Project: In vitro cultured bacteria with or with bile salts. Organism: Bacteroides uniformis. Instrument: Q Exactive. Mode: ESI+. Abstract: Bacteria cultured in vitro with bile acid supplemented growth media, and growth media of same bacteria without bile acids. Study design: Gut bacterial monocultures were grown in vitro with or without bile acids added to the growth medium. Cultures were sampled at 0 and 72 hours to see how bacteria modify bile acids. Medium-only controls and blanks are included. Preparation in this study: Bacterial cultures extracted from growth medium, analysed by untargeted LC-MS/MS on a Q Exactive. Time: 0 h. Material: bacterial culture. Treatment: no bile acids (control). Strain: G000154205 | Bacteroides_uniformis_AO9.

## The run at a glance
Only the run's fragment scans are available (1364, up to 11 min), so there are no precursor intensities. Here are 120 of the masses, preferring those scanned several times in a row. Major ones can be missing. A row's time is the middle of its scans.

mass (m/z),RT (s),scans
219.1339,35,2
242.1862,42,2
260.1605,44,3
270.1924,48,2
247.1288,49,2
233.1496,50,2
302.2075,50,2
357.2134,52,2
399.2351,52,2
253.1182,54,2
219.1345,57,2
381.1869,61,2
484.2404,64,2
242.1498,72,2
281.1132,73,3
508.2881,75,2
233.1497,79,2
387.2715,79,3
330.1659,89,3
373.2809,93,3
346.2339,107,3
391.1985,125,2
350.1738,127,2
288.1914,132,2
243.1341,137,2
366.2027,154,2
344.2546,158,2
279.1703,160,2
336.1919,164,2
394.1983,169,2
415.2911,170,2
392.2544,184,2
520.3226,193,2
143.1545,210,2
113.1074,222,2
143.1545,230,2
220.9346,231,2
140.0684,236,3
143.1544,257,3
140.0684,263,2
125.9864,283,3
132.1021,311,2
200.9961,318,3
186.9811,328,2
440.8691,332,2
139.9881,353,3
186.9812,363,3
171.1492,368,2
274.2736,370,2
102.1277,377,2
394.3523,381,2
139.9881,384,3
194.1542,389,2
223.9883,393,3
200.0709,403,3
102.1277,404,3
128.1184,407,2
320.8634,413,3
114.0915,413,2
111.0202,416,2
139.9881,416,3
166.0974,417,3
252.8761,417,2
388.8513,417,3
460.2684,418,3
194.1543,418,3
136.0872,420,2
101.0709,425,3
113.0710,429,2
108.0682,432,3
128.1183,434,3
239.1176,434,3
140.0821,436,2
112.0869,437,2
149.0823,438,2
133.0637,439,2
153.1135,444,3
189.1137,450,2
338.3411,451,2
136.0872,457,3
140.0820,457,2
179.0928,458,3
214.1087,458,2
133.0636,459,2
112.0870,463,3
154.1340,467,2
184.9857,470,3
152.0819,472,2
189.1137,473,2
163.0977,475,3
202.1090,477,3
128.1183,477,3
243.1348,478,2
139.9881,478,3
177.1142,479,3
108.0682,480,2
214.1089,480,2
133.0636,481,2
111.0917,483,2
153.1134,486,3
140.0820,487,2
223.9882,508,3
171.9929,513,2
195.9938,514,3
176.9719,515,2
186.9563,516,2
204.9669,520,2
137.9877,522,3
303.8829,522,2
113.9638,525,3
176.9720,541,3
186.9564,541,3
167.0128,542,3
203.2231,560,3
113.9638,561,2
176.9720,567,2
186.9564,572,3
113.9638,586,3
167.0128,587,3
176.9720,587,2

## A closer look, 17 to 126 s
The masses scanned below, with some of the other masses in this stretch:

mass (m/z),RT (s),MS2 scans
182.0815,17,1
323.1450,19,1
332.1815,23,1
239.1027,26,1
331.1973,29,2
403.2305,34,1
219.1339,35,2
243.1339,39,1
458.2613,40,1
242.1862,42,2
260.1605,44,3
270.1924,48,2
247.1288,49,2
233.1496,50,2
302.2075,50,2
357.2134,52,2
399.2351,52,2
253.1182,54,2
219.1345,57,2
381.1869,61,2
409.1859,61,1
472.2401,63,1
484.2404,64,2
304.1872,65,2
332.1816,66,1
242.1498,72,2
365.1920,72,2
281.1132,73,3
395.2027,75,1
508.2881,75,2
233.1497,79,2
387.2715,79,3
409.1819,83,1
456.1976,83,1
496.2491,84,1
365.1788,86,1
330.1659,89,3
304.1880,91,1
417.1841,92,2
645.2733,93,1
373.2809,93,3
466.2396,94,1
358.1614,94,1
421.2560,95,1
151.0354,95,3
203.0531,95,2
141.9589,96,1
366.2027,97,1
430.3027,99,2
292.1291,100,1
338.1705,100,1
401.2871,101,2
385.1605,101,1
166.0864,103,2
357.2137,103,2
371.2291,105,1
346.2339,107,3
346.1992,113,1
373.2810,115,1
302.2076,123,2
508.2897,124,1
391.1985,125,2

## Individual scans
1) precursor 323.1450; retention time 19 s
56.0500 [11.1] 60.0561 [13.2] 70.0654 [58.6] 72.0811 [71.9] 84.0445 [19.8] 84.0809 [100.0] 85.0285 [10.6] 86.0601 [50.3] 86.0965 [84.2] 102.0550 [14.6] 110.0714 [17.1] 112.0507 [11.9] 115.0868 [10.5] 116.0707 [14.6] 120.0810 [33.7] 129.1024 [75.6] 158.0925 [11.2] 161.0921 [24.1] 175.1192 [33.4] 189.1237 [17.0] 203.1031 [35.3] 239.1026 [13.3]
Neutral losses: C6H10O5 to 161.0921. Formula candidates: C12H23N2O8+, score 0.62. Top candidate: [M+H]+ of C12H22N2O8. Under C12H23N2O8+: fragments: 239.1026 C11H15N2O4+, 203.1031 C8H15N2O4+, 189.1237 C8H17N2O3+, 161.0921 C6H13N2O3+, 120.0810 C8H10N+, 116.0707 C5H10NO2+, 115.0868 C5H11N2O+, 102.0550 C4H8NO2+, 86.0965 C5H12N+, 86.0601 C4H8NO+, 85.0285 C4H5O2+, 84.0809 C5H10N+, 84.0445 C4H6NO+, 72.0811 C4H10N+, 70.0654 C4H8N+, 56.0500 C3H6N+.

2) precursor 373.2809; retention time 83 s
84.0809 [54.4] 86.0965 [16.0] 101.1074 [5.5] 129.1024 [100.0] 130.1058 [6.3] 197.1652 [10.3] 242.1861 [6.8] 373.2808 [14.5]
Tentatively Leu-Lys-Leu, CC(C)CC(N)C(=O)NC(CCCCN)C(=O)NC(CC(C)C)C(=O)O or a related isomer (C18H36N4O4, [M+H]+). Likely class: Polypeptides.
Assigned peaks:
373.2808: C18H37N4O4+ precursor
242.1861: C12H24N3O2+
197.1652: C11H21N2O+
101.1074: C5H13N2+
86.0965: C5H12N+
84.0809: C5H10N+

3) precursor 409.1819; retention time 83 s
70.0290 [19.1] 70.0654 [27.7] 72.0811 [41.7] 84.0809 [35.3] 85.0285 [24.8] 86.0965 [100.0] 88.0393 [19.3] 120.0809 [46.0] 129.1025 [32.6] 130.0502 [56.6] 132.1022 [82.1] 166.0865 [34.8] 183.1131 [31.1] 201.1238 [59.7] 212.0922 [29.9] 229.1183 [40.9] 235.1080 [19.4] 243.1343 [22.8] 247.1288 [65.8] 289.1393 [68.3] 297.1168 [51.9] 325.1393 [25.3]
Neutral losses: C6H10O5 to 247.1288, C6H12O6 to 229.1183. Formula candidates: C16H29N2O10+, score 0.67. Top candidate: [M+H]+ of C16H28N2O10. Under C16H29N2O10+: assigned ions: 325.1393 C15H21N2O6+, 289.1393 C12H21N2O6+, 247.1288 C10H19N2O5+, 243.1343 C11H19N2O4+, 229.1183 C10H17N2O4+, 212.0922 C10H14NO4+, 201.1238 C9H17N2O3+, 183.1131 C9H15N2O2+, 166.0865 C9H12NO2+, 132.1022 C6H14NO2+, 130.0502 C5H8NO3+, 120.0809 C8H10N+, 88.0393 C3H6NO2+, 86.0965 C5H12N+, 85.0285 C4H5O2+, 84.0809 C5H10N+, 72.0811 C4H10N+, 70.0654 C4H8N+, 70.0290 C3H4NO+.

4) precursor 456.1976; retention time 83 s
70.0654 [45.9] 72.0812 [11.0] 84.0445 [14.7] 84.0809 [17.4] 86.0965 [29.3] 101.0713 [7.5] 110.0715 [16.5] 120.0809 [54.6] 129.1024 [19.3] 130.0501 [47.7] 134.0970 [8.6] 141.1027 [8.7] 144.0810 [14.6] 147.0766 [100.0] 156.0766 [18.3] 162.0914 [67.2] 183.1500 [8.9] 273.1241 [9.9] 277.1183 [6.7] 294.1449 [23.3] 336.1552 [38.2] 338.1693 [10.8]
Ion C20H30N3O9+, likely [M+H]+ of C20H29N3O9; structure open. Likely class: Carboxylic acids and derivatives.
Possible structures for C20H29N3O9 [M+H]+ (probability):
NC(=O)CCC(NC(=O)C(Cc1ccccc1)NC1OC(CO)C(O)C(O)C1O)C(=O)O (in silico), p=0.15
other, p=0.85
Assigned peaks:
336.1552: C16H22N3O5+
294.1449: C14H20N3O4+
277.1183: C14H17N2O4+
273.1241: C15H17N2O3+
183.1500: C10H19N2O+
162.0914: C10H12NO+
156.0766: C6H10N3O2+
147.0766: C5H11N2O3+
144.0810: C10H10N+
141.1027: C7H13N2O+
134.0970: C9H12N+
130.0501: C5H8NO3+
120.0809: C8H10N+
110.0715: C5H8N3+
101.0713: C4H9N2O+
86.0965: C5H12N+
84.0809: C5H10N+
84.0445: C4H6NO+
72.0812: C4H10N+
70.0654: C4H8N+

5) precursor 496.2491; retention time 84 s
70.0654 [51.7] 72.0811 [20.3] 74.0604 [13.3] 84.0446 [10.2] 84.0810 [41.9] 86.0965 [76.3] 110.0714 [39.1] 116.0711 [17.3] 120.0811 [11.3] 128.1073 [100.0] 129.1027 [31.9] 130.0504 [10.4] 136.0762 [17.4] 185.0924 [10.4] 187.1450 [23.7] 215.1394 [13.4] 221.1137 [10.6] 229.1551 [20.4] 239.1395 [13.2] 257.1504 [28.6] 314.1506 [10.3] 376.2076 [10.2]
Best ion formula, uncertain: C20H38N3O11+. A better scan would help confirm this.
Assigned peaks:
376.2076: C16H30N3O7+
314.1506: C19H22O4+•
257.1504: C12H21N2O4+
239.1395: C12H19N2O3+
229.1551: C11H21N2O3+
221.1137: C8H17N2O5+
215.1394: C10H19N2O3+
187.1450: C9H19N2O2+
185.0924: C8H13N2O3+
136.0762: C8H10NO+
130.0504: C5H8NO3+
128.1073: C7H14NO+
120.0811: C8H10N+
116.0711: C5H10NO2+
110.0714: C5H8N3+
86.0965: C5H12N+
84.0810: C5H10N+
84.0446: C4H6NO+
74.0604: C3H8NO+
72.0811: C4H10N+
70.0654: C4H8N+

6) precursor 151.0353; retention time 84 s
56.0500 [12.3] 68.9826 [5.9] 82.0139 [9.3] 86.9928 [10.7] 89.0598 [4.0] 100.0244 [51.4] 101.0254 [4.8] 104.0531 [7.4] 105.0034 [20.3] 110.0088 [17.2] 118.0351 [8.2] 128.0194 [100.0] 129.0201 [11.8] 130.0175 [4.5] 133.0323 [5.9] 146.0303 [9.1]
Likely magnesium adduct ion: MgC5H7N2O2+.

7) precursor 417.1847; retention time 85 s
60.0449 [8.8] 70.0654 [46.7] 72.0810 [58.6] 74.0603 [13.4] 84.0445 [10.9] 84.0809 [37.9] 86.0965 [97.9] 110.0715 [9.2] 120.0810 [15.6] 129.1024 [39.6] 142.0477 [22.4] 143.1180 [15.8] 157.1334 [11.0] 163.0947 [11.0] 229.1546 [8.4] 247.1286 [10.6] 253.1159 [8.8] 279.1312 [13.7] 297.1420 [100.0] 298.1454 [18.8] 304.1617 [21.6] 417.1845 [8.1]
Best ion formula, uncertain: C16H30N2NaO9+.
Assigned peaks:
417.1845: C16H30N2NaO9+ precursor
297.1420: C12H22N2NaO5+
279.1312: C12H20N2NaO4+
253.1159: C10H18N2NaO4+
247.1286: C10H19N2O5+
229.1546: C11H21N2O3+
157.1334: C8H17N2O+
143.1180: C7H15N2O+
142.0477: C4H9NNaO3+
120.0810: C8H10N+
86.0965: C5H12N+
84.0809: C5H10N+
84.0445: C4H6NO+
74.0603: C3H8NO+
72.0810: C4H10N+
70.0654: C4H8N+
60.0449: C2H6NO+

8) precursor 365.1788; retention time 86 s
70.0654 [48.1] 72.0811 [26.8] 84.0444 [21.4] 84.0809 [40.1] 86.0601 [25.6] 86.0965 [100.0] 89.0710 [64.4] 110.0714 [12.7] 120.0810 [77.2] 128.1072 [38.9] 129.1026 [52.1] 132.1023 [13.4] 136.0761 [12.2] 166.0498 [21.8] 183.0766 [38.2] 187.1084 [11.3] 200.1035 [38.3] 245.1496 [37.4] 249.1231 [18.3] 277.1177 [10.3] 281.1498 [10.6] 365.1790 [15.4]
Ion C15H26N4NaO5+, likely [M+Na]+ of C15H26N4O5; structure open. Likely class: Carboxylic acids and derivatives. This ion alone may not settle the call.
Assigned peaks:
365.1790: C15H26N4NaO5+ precursor
281.1498: C14H21N2O4+ loss of CH5N2NaO
277.1177: C14H17N2O4+
249.1231: C13H17N2O3+
245.1496: C11H21N2O4+
200.1035: C8H14N3O3+
187.1084: C8H15N2O3+
183.0766: C8H11N2O3+
166.0498: C8H8NO3+
136.0761: C8H10NO+
132.1023: C6H14NO2+
128.1072: C7H14NO+
120.0810: C8H10N+
110.0714: C5H8N3+
89.0710: C3H9N2O+
86.0965: C5H12N+
86.0601: C4H8NO+
84.0809: C5H10N+
84.0444: C4H6NO+
72.0811: C4H10N+
70.0654: C4H8N+

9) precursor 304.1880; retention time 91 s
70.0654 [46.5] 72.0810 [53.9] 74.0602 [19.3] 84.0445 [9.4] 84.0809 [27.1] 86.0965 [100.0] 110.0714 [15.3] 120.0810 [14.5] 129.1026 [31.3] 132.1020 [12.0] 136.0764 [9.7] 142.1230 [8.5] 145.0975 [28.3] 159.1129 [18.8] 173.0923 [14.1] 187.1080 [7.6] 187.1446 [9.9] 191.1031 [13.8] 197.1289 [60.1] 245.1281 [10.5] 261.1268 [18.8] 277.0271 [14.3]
Best ion formula, uncertain: C13H26N3O5+. This ion alone may not settle the call.
Assigned peaks:
197.1289: C10H17N2O2+
191.1031: C7H15N2O4+
187.1446: C9H19N2O2+
187.1080: C8H15N2O3+
173.0923: C7H13N2O3+
159.1129: C7H15N2O2+
145.0975: C6H13N2O2+
142.1230: C8H16NO+
136.0764: C8H10NO+
132.1020: C6H14NO2+
120.0810: C8H10N+
110.0714: C5H8N3+
86.0965: C5H12N+
84.0809: C5H10N+
84.0445: C4H6NO+
74.0602: C3H8NO+
72.0810: C4H10N+
70.0654: C4H8N+

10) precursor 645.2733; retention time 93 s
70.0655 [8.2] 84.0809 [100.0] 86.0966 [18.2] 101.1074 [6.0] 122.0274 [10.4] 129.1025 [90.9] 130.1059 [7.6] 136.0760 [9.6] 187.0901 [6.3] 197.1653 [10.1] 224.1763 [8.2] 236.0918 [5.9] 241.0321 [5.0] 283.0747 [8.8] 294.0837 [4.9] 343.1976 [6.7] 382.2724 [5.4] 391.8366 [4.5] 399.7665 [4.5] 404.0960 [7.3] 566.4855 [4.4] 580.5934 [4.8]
Best ion formula, uncertain: C27H45N6O8S2+.
Possible structures for C27H44N6O8S2 [M+H]+ (probability):
CCC(C)C(NC(=O)C(N)CCCCN)C(=O)NC(Cc1ccc(O)cc1)C(=O)NC(CSSCC(N)C(=O)O)C(=O)O (in silico), p=0.07
CC(C)CC(NC(=O)C(N)CCCCN)C(=O)NC(Cc1ccc(O)cc1)C(=O)NC(CSSCC(N)C(=O)O)C(=O)O (in silico), p=0.04
other, p=0.89
Assigned peaks:
236.0918: C12H14NO4+
224.1763: C12H22N3O+
197.1653: C11H21N2O+
187.0901: C8H15N2OS+
136.0760: C8H10NO+
122.0274: C3H8NO2S+
101.1074: C5H13N2+
86.0966: C5H12N+
84.0809: C5H10N+
70.0655: C4H8N+

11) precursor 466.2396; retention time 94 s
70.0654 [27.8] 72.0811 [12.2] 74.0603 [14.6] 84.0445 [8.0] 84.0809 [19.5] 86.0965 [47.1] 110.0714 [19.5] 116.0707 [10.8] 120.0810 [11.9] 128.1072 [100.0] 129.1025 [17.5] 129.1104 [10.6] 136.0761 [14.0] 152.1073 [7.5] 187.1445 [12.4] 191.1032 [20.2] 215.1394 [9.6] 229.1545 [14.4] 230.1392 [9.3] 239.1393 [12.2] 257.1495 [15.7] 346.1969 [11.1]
Low-mass fragments fit 152.1073 C9H14NO+, 136.0761 C8H10NO+, 128.1072 C7H14NO+, 120.0810 C8H10N+, 116.0707 C5H10NO2+, 110.0714 C5H8N3+, 86.0965 C5H12N+, 84.0809 C5H10N+, 84.0445 C4H6NO+, 74.0603 C3H8NO+, 72.0811 C4H10N+, 70.0654 C4H8N+. Formula candidates: C19H36N3O10+, score 0.16.

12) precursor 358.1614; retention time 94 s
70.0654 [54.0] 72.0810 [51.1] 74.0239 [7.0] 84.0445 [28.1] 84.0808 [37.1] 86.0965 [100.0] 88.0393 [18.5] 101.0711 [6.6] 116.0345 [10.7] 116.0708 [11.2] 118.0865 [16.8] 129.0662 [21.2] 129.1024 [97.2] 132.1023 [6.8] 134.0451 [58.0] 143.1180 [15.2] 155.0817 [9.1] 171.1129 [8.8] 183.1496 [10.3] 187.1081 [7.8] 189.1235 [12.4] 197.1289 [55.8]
Ion C15H24N3O7+, likely [M+H]+ of C15H23N3O7; structure open.
Assigned peaks:
197.1289: C10H17N2O2+
189.1235: C8H17N2O3+
187.1081: C8H15N2O3+
183.1496: C10H19N2O+
171.1129: C8H15N2O2+
155.0817: C7H11N2O2+
143.1180: C7H15N2O+
134.0451: C4H8NO4+
132.1023: C6H14NO2+
129.0662: C5H9N2O2+
118.0865: C5H12NO2+
116.0708: C5H10NO2+
116.0345: C4H6NO3+
101.0711: C4H9N2O+
88.0393: C3H6NO2+
86.0965: C5H12N+
84.0808: C5H10N+
84.0445: C4H6NO+
74.0239: C2H4NO2+
72.0810: C4H10N+
70.0654: C4H8N+

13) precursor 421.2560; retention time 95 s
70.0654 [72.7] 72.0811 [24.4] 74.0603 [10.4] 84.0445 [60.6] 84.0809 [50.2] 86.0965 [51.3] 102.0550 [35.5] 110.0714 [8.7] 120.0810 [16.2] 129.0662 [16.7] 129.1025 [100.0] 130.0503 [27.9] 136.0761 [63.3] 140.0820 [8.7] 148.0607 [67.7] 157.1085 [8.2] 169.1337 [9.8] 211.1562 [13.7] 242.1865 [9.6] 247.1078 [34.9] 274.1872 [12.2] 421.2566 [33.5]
Tentatively Arg-Val-Phe, CC(C)C(NC(=O)C(N)CCCN=C(N)N)C(=O)NC(Cc1ccccc1)C(=O)O or a related isomer (C20H32N6O4, [M+H]+).
Possible structures for C20H32N6O4 [M+H]+ (probability):
Arg-Val-Phe, CC(C)C(NC(=O)C(N)CCCN=C(N)N)C(=O)NC(Cc1ccccc1)C(=O)O, p=0.42
other, p=0.58
Assigned peaks:
421.2566: C20H33N6O4+ precursor
274.1872: C11H24N5O3+
247.1078: C13H15N2O3+
242.1865: C12H24N3O2+
211.1562: C10H19N4O+
169.1337: C9H17N2O+
157.1085: C6H13N4O+
148.0607: C5H10NO4+
140.0820: C6H10N3O+
136.0761: C8H10NO+
130.0503: C5H8NO3+
129.0662: C5H9N2O2+
120.0810: C8H10N+
110.0714: C5H8N3+
102.0550: C4H8NO2+
86.0965: C5H12N+
84.0809: C5H10N+
84.0445: C4H6NO+
74.0603: C3H8NO+
72.0811: C4H10N+
70.0654: C4H8N+

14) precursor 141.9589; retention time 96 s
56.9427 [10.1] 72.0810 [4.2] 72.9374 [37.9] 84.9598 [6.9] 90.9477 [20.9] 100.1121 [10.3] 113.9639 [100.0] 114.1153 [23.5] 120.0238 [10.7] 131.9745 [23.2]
Likely inorganic or metal-containing ion.

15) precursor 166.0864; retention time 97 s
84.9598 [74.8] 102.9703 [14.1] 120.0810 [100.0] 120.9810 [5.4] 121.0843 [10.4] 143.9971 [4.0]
[M+H]+ of C9H11NO2; best candidate, uncertain: Phenylalanine, NC(Cc1ccccc1)C(=O)O.
Possible structures for C9H11NO2 [M+H]+ (probability):
Phenylalanine, NC(Cc1ccccc1)C(=O)O, p=0.50
other, p=0.50
Assigned peaks:
120.0810: C8H10N+ loss of CH2O2

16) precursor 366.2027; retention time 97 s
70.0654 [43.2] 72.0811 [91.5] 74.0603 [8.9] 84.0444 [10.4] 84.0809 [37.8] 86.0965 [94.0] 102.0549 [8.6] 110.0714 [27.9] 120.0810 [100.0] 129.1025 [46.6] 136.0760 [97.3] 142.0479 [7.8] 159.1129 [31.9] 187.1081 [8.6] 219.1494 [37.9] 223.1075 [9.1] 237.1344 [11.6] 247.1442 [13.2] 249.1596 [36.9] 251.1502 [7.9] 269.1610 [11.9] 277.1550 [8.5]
Tentatively Tyr-Ile-Ala, CCC(C)C(NC(=O)C(N)Cc1ccc(O)cc1)C(=O)NC(C)C(=O)O or a related isomer (C18H27N3O5, [M+H]+).
Assigned peaks:
277.1550: C15H21N2O3+ loss of C3H7NO2
249.1596: C14H21N2O2+
247.1442: C14H19N2O2+
223.1075: C11H15N2O3+
219.1494: C13H19N2O+
187.1081: C8H15N2O3+
159.1129: C7H15N2O2+
136.0760: C8H10NO+
120.0810: C8H10N+
110.0714: C5H8N3+
102.0549: C4H8NO2+
86.0965: C5H12N+
84.0809: C5H10N+
84.0444: C4H6NO+
74.0603: C3H8NO+
72.0811: C4H10N+
70.0654: C4H8N+

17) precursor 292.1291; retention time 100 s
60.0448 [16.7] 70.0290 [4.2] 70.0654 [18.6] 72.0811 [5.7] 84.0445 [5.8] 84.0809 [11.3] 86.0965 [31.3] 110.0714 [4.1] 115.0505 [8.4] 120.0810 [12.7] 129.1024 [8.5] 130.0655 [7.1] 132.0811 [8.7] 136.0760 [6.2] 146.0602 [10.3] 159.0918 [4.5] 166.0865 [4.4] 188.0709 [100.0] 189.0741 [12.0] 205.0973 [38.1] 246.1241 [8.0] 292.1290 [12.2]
Likely NC(CO)C(=O)NC(Cc1c[nH]c2ccccc12)C(=O)O or a close isomer (C14H17N3O4, [M+H]+). Likely class: Carboxylic acids and derivatives.
Assigned peaks:
292.1290: C14H18N3O4+ precursor
246.1241: C13H16N3O2+ loss of CH2O2
205.0973: C11H13N2O2+ loss of C3H5NO2
188.0709: C11H10NO2+
166.0865: C9H12NO2+
159.0918: C10H11N2+
146.0602: C9H8NO+
136.0760: C8H10NO+
132.0811: C9H10N+
130.0655: C9H8N+
120.0810: C8H10N+
115.0505: C4H7N2O2+
110.0714: C5H8N3+
86.0965: C5H12N+
84.0809: C5H10N+
84.0445: C4H6NO+
72.0811: C4H10N+
70.0654: C4H8N+
70.0290: C3H4NO+
60.0448: C2H6NO+

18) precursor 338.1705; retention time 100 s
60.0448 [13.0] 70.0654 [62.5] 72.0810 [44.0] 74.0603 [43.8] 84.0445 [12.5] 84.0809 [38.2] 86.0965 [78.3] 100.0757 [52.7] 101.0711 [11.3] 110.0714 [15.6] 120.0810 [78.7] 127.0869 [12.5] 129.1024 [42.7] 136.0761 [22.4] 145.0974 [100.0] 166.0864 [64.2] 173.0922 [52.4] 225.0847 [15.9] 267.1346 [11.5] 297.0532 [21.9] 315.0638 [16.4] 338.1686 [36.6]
Tentatively Thr-Ala-Phe, CC(NC(=O)C(N)C(C)O)C(=O)NC(Cc1ccccc1)C(=O)O or a related isomer (C16H23N3O5, [M+H]+).
Possible structures for C16H23N3O5 [M+H]+ (probability):
Thr-Ala-Phe, CC(NC(=O)C(N)C(C)O)C(=O)NC(Cc1ccccc1)C(=O)O, p=0.27
Ala-Thr-Phe, CC(N)C(=O)NC(C(=O)NC(Cc1ccccc1)C(=O)O)C(C)O, p=0.05
other, p=0.68
Assigned peaks:
338.1686: C16H24N3O5+ precursor
267.1346: C13H19N2O4+ loss of C3H5NO
173.0922: C7H13N2O3+
166.0864: C9H12NO2+
145.0974: C6H13N2O2+
136.0761: C8H10NO+
127.0869: C6H11N2O+
120.0810: C8H10N+
110.0714: C5H8N3+
101.0711: C4H9N2O+
100.0757: C5H10NO+
86.0965: C5H12N+
84.0809: C5H10N+
84.0445: C4H6NO+
74.0603: C3H8NO+
72.0810: C4H10N+
70.0654: C4H8N+
60.0448: C2H6NO+

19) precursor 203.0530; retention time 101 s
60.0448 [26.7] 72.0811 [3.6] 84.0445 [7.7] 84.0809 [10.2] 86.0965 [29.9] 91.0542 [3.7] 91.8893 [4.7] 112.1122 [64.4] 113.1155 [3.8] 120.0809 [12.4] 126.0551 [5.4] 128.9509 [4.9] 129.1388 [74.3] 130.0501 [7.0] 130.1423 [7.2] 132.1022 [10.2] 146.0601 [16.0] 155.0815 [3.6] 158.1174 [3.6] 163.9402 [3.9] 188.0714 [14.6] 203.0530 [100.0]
Low-mass fragments fit 130.0501 C5H8NO3+, 126.0551 C6H8NO2+, 84.0445 C4H6NO+, 60.0448 C2H6NO+.

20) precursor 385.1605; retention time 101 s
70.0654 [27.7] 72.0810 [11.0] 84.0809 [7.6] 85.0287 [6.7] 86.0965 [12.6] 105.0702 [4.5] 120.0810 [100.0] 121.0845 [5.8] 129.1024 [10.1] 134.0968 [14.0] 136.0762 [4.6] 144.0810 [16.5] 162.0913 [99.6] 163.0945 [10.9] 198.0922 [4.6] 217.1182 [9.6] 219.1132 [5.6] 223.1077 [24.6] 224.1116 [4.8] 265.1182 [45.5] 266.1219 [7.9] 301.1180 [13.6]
Ion C17H25N2O8+, likely [M+H]+ of C17H24N2O8; structure open.
Assigned peaks:
301.1180: C16H17N2O4+
265.1182: C13H17N2O4+
223.1077: C11H15N2O3+
219.1132: C12H15N2O2+
217.1182: C9H17N2O4+
198.0922: C13H12NO+
162.0913: C10H12NO+
144.0810: C10H10N+
136.0762: C8H10NO+
134.0968: C9H12N+
120.0810: C8H10N+
105.0702: C8H9+
86.0965: C5H12N+
85.0287: C4H5O2+
84.0809: C5H10N+
72.0810: C4H10N+
70.0654: C4H8N+

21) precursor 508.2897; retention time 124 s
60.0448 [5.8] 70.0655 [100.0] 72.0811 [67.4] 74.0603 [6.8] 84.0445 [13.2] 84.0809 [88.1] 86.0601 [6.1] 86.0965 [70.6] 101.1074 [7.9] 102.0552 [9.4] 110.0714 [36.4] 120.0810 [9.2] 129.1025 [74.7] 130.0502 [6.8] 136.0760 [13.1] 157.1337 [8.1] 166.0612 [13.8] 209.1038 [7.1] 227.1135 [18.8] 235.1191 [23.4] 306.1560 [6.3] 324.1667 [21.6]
Low-mass fragments fit 157.1337 C8H17N2O+, 136.0760 C8H10NO+, 130.0502 C5H8NO3+, 120.0810 C8H10N+, 110.0714 C5H8N3+, 102.0552 C4H8NO2+, 101.1074 C5H13N2+, 86.0965 C5H12N+, 86.0601 C4H8NO+, 84.0809 C5H10N+, 84.0445 C4H6NO+, 74.0603 C3H8NO+, 72.0811 C4H10N+, 70.0655 C4H8N+, 60.0448 C2H6NO+.

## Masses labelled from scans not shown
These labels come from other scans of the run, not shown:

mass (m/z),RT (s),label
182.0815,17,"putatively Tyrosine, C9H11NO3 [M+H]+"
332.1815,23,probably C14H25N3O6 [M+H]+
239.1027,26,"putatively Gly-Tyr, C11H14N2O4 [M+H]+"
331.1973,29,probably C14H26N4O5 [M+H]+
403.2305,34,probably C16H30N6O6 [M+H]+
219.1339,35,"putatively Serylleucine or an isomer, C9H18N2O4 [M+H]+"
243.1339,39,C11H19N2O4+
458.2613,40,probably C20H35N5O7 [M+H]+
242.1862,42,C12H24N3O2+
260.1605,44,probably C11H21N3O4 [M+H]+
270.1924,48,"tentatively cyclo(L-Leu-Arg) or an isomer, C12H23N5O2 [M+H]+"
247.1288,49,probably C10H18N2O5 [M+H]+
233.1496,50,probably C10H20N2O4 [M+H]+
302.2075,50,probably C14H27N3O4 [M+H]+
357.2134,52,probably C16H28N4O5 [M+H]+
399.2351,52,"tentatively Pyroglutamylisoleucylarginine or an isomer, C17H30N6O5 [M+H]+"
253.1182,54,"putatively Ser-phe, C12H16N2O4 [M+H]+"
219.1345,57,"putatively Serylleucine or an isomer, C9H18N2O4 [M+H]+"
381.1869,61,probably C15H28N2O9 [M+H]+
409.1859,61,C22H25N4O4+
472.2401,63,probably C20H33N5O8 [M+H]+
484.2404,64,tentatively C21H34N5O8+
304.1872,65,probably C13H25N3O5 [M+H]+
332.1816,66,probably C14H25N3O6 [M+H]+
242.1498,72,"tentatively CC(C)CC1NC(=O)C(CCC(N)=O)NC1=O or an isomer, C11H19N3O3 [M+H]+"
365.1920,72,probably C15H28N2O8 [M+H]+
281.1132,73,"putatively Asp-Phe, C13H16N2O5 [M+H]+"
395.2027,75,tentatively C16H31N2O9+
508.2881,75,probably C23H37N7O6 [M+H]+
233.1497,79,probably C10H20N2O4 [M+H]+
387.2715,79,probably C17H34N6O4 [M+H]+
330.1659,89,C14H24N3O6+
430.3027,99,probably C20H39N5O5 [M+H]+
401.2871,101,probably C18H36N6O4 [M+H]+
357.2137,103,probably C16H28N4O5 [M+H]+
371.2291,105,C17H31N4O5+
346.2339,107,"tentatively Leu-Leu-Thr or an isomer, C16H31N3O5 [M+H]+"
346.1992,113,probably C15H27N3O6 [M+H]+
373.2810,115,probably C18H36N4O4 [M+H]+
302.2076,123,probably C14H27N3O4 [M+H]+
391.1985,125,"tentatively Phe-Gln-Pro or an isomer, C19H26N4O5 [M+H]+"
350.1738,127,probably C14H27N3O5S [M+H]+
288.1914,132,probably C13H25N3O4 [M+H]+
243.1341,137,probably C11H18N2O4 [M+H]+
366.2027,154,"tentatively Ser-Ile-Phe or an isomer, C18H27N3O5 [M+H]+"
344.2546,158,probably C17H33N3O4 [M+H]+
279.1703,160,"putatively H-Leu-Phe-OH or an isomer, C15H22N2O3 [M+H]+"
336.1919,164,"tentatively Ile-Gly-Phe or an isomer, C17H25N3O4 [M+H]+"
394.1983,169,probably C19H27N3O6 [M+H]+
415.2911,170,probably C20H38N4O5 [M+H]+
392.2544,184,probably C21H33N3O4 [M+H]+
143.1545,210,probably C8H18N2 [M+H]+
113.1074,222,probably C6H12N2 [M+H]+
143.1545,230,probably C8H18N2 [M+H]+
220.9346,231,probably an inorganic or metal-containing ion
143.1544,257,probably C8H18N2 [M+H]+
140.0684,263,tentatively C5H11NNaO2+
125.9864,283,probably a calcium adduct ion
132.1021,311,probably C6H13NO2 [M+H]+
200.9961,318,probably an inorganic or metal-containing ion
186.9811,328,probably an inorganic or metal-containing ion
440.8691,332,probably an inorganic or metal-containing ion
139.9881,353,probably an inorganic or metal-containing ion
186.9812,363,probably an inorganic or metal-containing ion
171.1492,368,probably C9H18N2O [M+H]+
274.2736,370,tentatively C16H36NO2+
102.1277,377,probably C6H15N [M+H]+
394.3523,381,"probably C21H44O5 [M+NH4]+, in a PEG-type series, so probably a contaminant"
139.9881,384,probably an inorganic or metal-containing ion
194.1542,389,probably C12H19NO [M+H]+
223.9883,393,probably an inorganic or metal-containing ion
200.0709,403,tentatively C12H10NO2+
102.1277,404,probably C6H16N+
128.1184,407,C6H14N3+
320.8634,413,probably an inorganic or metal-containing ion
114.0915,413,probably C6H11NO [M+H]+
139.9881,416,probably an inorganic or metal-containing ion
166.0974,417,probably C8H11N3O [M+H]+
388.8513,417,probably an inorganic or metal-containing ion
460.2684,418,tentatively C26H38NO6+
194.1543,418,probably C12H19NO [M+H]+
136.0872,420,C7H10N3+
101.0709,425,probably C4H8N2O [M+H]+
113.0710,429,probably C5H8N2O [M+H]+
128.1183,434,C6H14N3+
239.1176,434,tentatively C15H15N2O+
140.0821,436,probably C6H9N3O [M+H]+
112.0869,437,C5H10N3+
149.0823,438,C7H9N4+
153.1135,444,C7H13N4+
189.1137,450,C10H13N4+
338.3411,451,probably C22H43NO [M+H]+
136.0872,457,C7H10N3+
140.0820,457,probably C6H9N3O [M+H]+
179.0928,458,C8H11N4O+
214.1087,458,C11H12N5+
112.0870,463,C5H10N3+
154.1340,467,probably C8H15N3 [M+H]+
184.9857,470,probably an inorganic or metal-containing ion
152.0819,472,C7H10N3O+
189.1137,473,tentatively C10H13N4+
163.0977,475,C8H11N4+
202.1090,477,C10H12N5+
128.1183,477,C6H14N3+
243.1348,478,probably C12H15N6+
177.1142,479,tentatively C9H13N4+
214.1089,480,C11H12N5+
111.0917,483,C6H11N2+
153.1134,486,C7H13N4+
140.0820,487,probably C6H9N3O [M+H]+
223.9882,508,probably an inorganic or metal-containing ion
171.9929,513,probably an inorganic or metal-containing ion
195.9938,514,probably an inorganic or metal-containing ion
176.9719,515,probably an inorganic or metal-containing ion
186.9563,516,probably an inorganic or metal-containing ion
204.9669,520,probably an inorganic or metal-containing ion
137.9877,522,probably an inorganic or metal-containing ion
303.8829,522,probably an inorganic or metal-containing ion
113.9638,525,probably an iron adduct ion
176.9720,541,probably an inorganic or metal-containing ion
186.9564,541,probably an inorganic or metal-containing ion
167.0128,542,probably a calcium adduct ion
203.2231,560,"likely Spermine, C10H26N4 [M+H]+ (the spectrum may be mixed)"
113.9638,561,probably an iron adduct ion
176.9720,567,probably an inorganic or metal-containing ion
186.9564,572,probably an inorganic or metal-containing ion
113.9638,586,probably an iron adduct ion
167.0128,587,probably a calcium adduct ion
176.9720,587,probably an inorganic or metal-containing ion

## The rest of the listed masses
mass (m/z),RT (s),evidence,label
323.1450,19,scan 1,no label
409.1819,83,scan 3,no label
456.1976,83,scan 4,probably C20H29N3O9 [M+H]+
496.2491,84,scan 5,tentatively C20H38N3O11+
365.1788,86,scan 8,probably C15H26N4O5 [M+Na]+
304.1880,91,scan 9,tentatively C13H26N3O5+
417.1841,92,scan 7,tentatively C16H30N2NaO9+
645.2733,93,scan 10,tentatively C27H45N6O8S2+
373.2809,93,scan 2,"tentatively Leu-Lys-Leu or an isomer, C18H36N4O4 [M+H]+"
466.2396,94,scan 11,no label
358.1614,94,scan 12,probably C15H23N3O7 [M+H]+
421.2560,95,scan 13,"tentatively Arg-Val-Phe or an isomer, C20H32N6O4 [M+H]+"
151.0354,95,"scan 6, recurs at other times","probably a magnesium adduct ion (perhaps background, or a peak's tail)"
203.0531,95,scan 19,no label
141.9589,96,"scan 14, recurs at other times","probably an inorganic or metal-containing ion (perhaps background, or a peak's tail)"
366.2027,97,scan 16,"tentatively Tyr-Ile-Ala or an isomer, C18H27N3O5 [M+H]+"
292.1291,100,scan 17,"likely NC(CO)C(=O)NC(Cc1c[nH]c2ccccc12)C(=O)O or an isomer, C14H17N3O4 [M+H]+"
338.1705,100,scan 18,"tentatively Thr-Ala-Phe or an isomer, C16H23N3O5 [M+H]+"
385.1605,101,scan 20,probably C17H24N2O8 [M+H]+
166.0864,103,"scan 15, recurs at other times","tentatively Phenylalanine, C9H11NO2 [M+H]+ (perhaps background, or a peak's tail)"
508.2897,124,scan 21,no label
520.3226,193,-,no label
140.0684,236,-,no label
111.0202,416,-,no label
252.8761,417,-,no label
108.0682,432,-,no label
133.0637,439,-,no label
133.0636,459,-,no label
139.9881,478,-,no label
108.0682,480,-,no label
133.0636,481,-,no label